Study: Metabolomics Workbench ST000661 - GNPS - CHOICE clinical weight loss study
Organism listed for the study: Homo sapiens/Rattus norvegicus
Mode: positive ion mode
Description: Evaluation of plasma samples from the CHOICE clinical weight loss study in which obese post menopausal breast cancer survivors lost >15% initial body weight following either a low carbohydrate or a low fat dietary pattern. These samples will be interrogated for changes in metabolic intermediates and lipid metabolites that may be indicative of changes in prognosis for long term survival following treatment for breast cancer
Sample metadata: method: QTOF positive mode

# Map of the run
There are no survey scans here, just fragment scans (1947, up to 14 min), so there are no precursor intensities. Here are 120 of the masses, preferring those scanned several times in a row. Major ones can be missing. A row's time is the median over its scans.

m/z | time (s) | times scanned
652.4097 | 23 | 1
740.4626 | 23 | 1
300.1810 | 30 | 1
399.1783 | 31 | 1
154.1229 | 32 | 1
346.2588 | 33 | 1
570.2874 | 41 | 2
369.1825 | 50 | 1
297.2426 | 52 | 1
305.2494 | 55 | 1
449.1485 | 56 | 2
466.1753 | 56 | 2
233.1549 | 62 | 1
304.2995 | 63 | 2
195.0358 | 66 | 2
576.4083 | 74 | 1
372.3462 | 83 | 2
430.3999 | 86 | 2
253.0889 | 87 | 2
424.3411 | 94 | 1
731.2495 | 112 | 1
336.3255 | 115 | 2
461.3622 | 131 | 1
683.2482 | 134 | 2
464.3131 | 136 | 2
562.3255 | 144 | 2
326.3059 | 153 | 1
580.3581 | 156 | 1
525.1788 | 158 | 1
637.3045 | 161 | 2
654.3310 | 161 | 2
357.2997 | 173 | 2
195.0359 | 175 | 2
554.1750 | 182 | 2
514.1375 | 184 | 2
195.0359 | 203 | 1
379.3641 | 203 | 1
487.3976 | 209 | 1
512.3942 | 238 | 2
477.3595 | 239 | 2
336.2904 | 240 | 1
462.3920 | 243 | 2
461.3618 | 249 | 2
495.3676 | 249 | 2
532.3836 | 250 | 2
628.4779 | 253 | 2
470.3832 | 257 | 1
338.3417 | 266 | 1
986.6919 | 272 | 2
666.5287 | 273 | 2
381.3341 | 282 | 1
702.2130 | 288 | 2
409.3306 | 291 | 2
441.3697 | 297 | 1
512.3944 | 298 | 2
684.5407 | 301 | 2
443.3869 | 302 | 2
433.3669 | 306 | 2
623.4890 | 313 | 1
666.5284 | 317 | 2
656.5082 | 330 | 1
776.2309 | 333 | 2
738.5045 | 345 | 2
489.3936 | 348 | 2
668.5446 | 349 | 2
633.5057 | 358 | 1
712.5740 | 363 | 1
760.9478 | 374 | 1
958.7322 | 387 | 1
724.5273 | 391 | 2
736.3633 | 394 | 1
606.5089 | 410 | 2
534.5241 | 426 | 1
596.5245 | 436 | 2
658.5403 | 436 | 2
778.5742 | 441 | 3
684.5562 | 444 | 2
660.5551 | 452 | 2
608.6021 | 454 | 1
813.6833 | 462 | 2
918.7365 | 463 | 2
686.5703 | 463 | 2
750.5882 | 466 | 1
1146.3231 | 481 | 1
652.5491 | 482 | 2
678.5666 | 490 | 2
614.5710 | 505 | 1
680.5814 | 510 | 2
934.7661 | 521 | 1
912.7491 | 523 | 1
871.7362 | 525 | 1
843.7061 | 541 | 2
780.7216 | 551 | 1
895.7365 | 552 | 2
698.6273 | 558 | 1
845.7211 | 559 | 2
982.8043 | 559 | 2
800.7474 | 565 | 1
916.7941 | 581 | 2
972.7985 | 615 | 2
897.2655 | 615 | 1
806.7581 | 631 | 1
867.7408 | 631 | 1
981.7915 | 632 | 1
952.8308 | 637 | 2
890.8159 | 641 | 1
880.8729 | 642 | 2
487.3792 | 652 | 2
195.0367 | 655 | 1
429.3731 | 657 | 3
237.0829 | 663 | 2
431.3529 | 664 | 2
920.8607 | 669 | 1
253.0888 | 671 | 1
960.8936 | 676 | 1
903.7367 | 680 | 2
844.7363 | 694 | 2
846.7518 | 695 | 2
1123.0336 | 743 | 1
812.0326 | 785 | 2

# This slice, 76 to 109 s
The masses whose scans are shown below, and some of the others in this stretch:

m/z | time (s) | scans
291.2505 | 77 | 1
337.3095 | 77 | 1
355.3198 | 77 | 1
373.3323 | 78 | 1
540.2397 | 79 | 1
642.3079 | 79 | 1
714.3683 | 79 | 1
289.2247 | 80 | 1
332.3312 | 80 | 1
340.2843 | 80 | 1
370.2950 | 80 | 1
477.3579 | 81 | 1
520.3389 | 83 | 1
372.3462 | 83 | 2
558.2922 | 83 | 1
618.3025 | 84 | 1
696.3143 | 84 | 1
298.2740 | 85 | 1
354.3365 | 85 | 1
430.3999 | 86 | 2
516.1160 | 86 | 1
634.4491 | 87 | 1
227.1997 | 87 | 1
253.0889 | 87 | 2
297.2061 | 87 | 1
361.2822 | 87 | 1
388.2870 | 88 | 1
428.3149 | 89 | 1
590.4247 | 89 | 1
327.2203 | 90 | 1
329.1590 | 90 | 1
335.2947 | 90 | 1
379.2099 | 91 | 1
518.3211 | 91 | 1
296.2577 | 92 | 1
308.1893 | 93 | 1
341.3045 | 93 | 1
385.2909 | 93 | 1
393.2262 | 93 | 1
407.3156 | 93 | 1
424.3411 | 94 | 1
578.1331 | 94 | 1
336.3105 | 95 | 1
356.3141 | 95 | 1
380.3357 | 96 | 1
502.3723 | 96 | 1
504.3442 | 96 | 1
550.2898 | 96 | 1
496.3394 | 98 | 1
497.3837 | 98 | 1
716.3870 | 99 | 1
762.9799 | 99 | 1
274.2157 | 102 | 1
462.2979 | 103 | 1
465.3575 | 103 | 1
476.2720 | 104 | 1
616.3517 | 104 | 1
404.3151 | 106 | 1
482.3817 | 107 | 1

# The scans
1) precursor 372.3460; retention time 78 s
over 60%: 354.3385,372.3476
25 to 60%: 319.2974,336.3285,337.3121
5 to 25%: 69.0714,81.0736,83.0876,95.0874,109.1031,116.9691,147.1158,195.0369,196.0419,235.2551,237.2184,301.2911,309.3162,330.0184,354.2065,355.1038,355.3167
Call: Tentative composition C22H46NO3+. The call may need more than this one scan. Estimated probability 0.54.
Structure candidates for C22H46NO3 [M]+, most likely first:
2-hexadecanoyloxyethyl-(2-hydroxyethyl)-dimethylazanium, CCCCCCCCCCCCCCCC(=O)OCC[N+](C)(C)CCO (32%)
something else (68%)
Annotated peaks:
m/z 301.2911 C22H37+
m/z 309.3162 C21H41O+ loss of CH5NO2
m/z 336.3285 C22H42NO+ loss of 2 H2O
m/z 337.3121 C22H41O2+ loss of H2O + NH3
m/z 354.3385 C22H44NO2+ loss of H2O
m/z 372.3476 C22H46NO3+ (precursor)

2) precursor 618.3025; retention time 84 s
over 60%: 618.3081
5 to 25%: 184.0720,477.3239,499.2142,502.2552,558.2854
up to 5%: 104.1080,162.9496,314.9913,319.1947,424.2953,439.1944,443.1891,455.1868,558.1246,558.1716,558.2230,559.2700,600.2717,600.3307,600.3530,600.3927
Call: Losses from the precursor: C2H4O2 to 558.2854. Fragments with one fitting formula: 104.1080 C5H14NO+. Possible markers: 104.1080 (choline).

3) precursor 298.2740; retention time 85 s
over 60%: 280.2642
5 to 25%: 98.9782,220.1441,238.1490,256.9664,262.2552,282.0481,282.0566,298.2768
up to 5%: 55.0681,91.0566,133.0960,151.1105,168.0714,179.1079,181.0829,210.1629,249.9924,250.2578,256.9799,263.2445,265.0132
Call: Ion C18H36NO2+, likely [M+H]+ of C18H35NO2; structure open. Estimated probability 0.78.
Annotated peaks:
m/z 280.2642 C18H34NO+ loss of H2O
m/z 298.2768 C18H36NO2+ (precursor)

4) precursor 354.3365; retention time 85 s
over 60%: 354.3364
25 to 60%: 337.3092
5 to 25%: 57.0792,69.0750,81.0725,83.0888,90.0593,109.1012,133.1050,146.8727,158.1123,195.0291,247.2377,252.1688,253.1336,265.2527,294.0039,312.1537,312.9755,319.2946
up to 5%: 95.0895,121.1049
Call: Tentative composition C22H44NO2+.

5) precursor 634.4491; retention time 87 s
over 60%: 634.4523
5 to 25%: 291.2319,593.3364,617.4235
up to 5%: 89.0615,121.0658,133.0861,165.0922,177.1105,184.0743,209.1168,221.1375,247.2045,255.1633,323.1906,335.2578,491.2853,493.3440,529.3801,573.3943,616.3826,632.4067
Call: Tentative composition C33H64NO10+. A better scan would help confirm this.

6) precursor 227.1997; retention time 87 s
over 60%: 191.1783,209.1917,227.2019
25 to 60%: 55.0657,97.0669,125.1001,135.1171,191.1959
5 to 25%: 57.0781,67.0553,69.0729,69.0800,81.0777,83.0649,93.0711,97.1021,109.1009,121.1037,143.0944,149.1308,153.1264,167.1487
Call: Ion C14H27O2+, likely [M+H]+ of C14H26O2; structure open.

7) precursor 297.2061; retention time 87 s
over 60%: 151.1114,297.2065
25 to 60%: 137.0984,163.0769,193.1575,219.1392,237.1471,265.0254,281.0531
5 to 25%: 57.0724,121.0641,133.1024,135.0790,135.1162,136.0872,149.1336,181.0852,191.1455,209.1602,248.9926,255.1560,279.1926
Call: Tentative composition C17H29O4+. The call may need more than this one scan.

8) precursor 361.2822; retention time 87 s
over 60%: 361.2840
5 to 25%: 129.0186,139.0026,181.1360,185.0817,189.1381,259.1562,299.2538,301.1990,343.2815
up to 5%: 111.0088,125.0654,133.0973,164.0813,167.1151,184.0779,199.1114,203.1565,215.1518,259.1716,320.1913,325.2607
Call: Fragments with one fitting formula: 133.0973 C5H13N2O2+, 111.0088 C5H3O3+.

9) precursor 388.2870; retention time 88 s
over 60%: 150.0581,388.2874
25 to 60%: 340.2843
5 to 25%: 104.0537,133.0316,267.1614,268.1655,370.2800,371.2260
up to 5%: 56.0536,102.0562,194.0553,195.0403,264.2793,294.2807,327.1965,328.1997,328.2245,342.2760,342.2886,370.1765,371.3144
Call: Tentatively Met-C16:0, CCCCCCCCCCCCCCCC(=O)NC(CCSC)C(=O)O or a related isomer (C21H41NO3S, [M+H]+). Estimated probability 0.56.
Annotated peaks:
m/z 102.0562 C4H8NO2+
m/z 104.0537 C4H10NS+
m/z 133.0316 C5H9O2S+
m/z 150.0581 C5H12NO2S+
m/z 294.2807 C19H36NO+ loss of C2H6O2S
m/z 340.2843 C20H38NO3+ loss of CH4S
m/z 370.2800 C21H40NO2S+ loss of H2O
m/z 388.2874 C21H42NO3S+ (precursor)

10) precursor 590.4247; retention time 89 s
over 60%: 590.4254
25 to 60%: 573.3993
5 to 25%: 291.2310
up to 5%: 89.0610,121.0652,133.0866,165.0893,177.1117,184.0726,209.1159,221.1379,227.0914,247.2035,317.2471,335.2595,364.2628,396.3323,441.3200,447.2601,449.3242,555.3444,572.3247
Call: Tentatively CCCCCCCCCc1ccc(OCCOCCOCCOCCOCCOCCOCCOCCO)cc1 or a related isomer (C31H56O9, [M+NH4]+). Estimated probability 0.52. Likely class: Phenol ethers.
Structure candidates for C31H56O9 [M+NH4]+, most likely first:
CCCCCCCCCc1ccc(OCCOCCOCCOCCOCCOCCOCCOCCO)cc1 (43%)
CCCCCCC(C)(C)c1ccc(OCCOCCOCCOCCOCCOCCOCCOCCO)cc1 (11%)
CCCCC(CCCC)c1ccc(OCCOCCOCCOCCOCCOCCOCCOCCO)cc1 (4%)
CCC(C)CCC(CC)c1ccc(OCCOCCOCCOCCOCCOCCOCCOCCO)cc1 (4%)
something else (38%)
Annotated peaks:
m/z 227.0914 C11H15O5+
m/z 291.2310 C19H31O2+
m/z 447.2601 C22H39O9+
m/z 573.3993 C31H57O9+ loss of NH3
m/z 590.4254 C31H60NO9+ (precursor)

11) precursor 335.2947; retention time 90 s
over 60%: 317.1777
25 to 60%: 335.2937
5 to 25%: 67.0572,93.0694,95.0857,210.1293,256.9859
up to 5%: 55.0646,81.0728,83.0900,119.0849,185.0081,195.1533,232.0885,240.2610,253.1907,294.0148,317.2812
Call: Tentative composition C22H39O2+. A better scan would help confirm this. Some main peaks are unassigned, so the spectrum may be mixed.

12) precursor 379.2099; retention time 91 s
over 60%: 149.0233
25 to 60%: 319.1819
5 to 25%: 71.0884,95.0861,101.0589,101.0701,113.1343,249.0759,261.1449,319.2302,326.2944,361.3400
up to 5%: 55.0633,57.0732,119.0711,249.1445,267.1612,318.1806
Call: Ion C21H31O6+, likely [M+H]+ of C21H30O6; structure open. A better scan would help confirm this. Estimated probability 0.88.
Annotated peaks:
m/z 95.0861 C7H11+
m/z 149.0233 C8H5O3+
m/z 249.0759 C13H13O5+

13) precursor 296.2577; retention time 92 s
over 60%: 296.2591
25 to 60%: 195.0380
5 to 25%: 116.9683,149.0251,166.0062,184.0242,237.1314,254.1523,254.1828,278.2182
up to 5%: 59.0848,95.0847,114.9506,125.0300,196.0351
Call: Tentative composition C18H34NO2+. A better scan would help confirm this.

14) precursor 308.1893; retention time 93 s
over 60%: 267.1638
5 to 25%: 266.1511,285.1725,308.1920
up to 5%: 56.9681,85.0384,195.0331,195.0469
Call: Candidate ion formulas, none certain: C14H30NO4S+, score 0.12.

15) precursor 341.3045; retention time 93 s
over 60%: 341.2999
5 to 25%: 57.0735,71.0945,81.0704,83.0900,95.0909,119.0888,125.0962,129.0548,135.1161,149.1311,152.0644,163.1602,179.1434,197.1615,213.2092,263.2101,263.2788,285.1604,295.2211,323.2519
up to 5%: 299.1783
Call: Tentative composition C21H41O3+.

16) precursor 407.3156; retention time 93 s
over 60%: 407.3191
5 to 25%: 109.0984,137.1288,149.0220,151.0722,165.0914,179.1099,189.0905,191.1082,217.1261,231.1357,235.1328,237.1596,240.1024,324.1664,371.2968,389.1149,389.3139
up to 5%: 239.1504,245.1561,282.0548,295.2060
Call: Tentative composition C25H43O4+.

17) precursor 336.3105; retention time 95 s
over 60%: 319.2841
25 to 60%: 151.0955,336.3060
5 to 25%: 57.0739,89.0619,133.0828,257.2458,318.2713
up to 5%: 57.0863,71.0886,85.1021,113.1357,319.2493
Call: Tentative composition C18H42NO4+. Another ion of the same compound would help confirm this. Estimated probability 0.72.
Annotated peaks:
m/z 319.2841 C18H39O4+ loss of NH3

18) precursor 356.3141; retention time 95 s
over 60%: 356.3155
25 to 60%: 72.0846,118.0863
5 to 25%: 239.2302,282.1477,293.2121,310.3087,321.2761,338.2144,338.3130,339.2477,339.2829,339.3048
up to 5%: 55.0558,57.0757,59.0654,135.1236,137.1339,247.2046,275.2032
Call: Tentative composition C21H42NO3+. A better scan would help confirm this.

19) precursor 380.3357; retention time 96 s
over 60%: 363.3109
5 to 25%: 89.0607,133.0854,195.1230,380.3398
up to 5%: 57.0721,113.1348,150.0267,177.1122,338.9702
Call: Likely 3,6,9,12-Tetraoxatetracosan-1-ol, CCCCCCCCCCCCOCCOCCOCCOCCO or a close isomer (C20H42O5, [M+NH4]+). Estimated probability 0.73. Likely class: Organooxygen compounds.
Annotated peaks:
m/z 195.1230 C8H19O5+
m/z 363.3109 C20H43O5+ loss of NH3
m/z 380.3398 C20H46NO5+ (precursor)

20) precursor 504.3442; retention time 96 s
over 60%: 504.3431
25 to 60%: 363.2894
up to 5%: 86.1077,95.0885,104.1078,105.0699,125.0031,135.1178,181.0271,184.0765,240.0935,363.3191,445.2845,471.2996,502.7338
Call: Ion formula C26H51NO6P+; adduct and structure open. Estimated probability 0.94. Likely class: Glycerophospholipids.
Annotated peaks:
m/z 104.1078 C5H14NO+
m/z 184.0765 C12H10NO+
m/z 363.2894 C23H39O3+
m/z 504.3431 C26H51NO6P+ (precursor)

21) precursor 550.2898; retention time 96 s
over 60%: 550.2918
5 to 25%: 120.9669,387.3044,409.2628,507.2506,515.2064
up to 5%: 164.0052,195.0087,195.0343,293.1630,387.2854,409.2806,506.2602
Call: Likely the lipid LPE 22:5 (C27H46NO7P, [M+Na]+). Estimated probability 0.74.
Annotated peaks:
m/z 387.3044 C22H44O3P+
m/z 507.2506 C25H41NaO7P+ loss of C2H5N
m/z 550.2918 C27H46NNaO7P+ (precursor)

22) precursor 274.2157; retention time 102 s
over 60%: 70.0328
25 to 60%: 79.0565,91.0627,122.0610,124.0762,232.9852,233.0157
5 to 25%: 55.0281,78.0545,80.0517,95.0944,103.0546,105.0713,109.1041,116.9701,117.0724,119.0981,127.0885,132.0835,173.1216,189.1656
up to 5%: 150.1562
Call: Fragments with one fitting formula: 124.0762 C7H10NO+, 122.0610 C7H8NO+, 103.0546 C8H7+.

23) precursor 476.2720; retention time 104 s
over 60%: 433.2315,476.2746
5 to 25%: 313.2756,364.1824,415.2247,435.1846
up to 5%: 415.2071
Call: A weak lead: LPE 16:0, C21H44NO7P, [M+Na]+. Estimated probability 0.59.
Annotated peaks:
m/z 313.2756 C19H37O3+
m/z 415.2247 C19H37NaO6P+ loss of C2H7NO
m/z 433.2315 C19H39NaO7P+ loss of C2H5N
m/z 476.2746 C21H44NNaO7P+ (precursor)

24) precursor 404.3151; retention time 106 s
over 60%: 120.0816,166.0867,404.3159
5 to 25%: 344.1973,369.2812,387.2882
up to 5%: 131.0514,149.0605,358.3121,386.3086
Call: Ion formula C25H42NO3+; adduct and structure open. Estimated probability 1.00.
Annotated peaks:
m/z 120.0816 C8H10N+
m/z 166.0867 C9H12NO2+
m/z 369.2812 C25H37O2+ loss of H2O + NH3
m/z 387.2882 C25H39O3+ loss of NH3
m/z 404.3159 C25H42NO3+ (precursor)

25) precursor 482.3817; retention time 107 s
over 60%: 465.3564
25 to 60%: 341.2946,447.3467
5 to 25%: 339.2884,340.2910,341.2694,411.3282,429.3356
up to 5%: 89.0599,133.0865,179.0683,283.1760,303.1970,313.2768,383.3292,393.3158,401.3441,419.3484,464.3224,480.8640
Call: Losses from the precursor: NH3 to 465.3564, H2O + NH3 to 447.3467. Candidate ion formulas, none certain: C28H52NO5+, score 0.86. Top candidate: [M+NH4]+ of C28H48O5. Under C28H52NO5+: fragment formulas: 465.3564 C28H49O5+, 447.3467 C28H47O4+, 429.3356 C28H45O3+, 411.3282 C28H43O2+, 401.3441 C27H45O2+, 341.2694 C20H37O4+, 339.2884 C21H39O3+.

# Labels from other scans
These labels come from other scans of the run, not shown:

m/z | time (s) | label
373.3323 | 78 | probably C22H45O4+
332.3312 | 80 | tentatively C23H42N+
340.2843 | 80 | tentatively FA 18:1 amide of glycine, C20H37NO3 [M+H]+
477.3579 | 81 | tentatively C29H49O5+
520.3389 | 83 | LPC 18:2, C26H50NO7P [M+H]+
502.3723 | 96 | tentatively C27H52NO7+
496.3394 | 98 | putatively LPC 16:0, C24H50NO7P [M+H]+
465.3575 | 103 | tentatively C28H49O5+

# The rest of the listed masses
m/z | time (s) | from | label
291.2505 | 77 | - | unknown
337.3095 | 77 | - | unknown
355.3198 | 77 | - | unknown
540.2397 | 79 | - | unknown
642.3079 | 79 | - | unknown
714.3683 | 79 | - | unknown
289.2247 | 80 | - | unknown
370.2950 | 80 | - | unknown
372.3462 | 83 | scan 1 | tentatively C22H46NO3+
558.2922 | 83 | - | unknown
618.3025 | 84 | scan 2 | unknown
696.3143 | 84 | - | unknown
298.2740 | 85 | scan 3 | probably C18H35NO2 [M+H]+
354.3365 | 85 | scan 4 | tentatively C22H44NO2+
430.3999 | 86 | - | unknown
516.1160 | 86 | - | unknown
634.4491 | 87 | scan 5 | tentatively C33H64NO10+
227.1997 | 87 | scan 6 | probably C14H26O2 [M+H]+
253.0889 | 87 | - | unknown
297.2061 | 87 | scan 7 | tentatively C17H29O4+
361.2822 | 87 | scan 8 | unknown
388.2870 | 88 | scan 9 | tentatively Met-C16:0 or an isomer, C21H41NO3S [M+H]+
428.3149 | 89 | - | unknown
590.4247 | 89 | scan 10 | tentatively CCCCCCCCCc1ccc(OCCOCCOCCOCCOCCOCCOCCOCCO)cc1 or an isomer, C31H56O9 [M+NH4]+, usually a lab contaminant
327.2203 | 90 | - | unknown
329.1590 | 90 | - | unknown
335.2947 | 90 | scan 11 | tentatively C22H39O2+ (the spectrum may be mixed)
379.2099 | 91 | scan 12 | probably C21H30O6 [M+H]+
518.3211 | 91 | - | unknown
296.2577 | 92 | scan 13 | tentatively C18H34NO2+
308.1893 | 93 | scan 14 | unknown
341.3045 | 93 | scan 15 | tentatively C21H41O3+
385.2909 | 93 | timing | probably [M+Na]+ of the molecule that gives 380.3357 (likely 3,6,9,12-Tetraoxatetracosan-1-ol or an isomer), usually a lab contaminant
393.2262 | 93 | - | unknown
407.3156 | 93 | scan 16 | tentatively C25H43O4+
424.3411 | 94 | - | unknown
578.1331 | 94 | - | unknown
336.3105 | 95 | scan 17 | tentatively C18H42NO4+
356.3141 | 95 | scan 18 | tentatively C21H42NO3+
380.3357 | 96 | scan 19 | likely 3,6,9,12-Tetraoxatetracosan-1-ol or an isomer, C20H42O5 [M+NH4]+, usually a lab contaminant
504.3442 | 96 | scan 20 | C26H51NO6P+
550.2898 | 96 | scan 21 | likely LPE 22:5, C27H46NO7P [M+Na]+
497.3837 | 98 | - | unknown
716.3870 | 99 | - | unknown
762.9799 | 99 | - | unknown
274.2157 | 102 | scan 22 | unknown
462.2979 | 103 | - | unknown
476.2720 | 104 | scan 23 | tentatively LPE 16:0, C21H44NO7P [M+Na]+
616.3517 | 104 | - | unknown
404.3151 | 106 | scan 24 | C25H42NO3+
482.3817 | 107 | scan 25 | unknown

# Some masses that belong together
- At 96 s, 2 masses probably come from one molecule, likely 3,6,9,12-Tetraoxatetracosan-1-ol or an isomer (C20H42O5), usually a lab contaminant: 380.3357 [M+NH4]+ and 385.2909 [M+Na]+.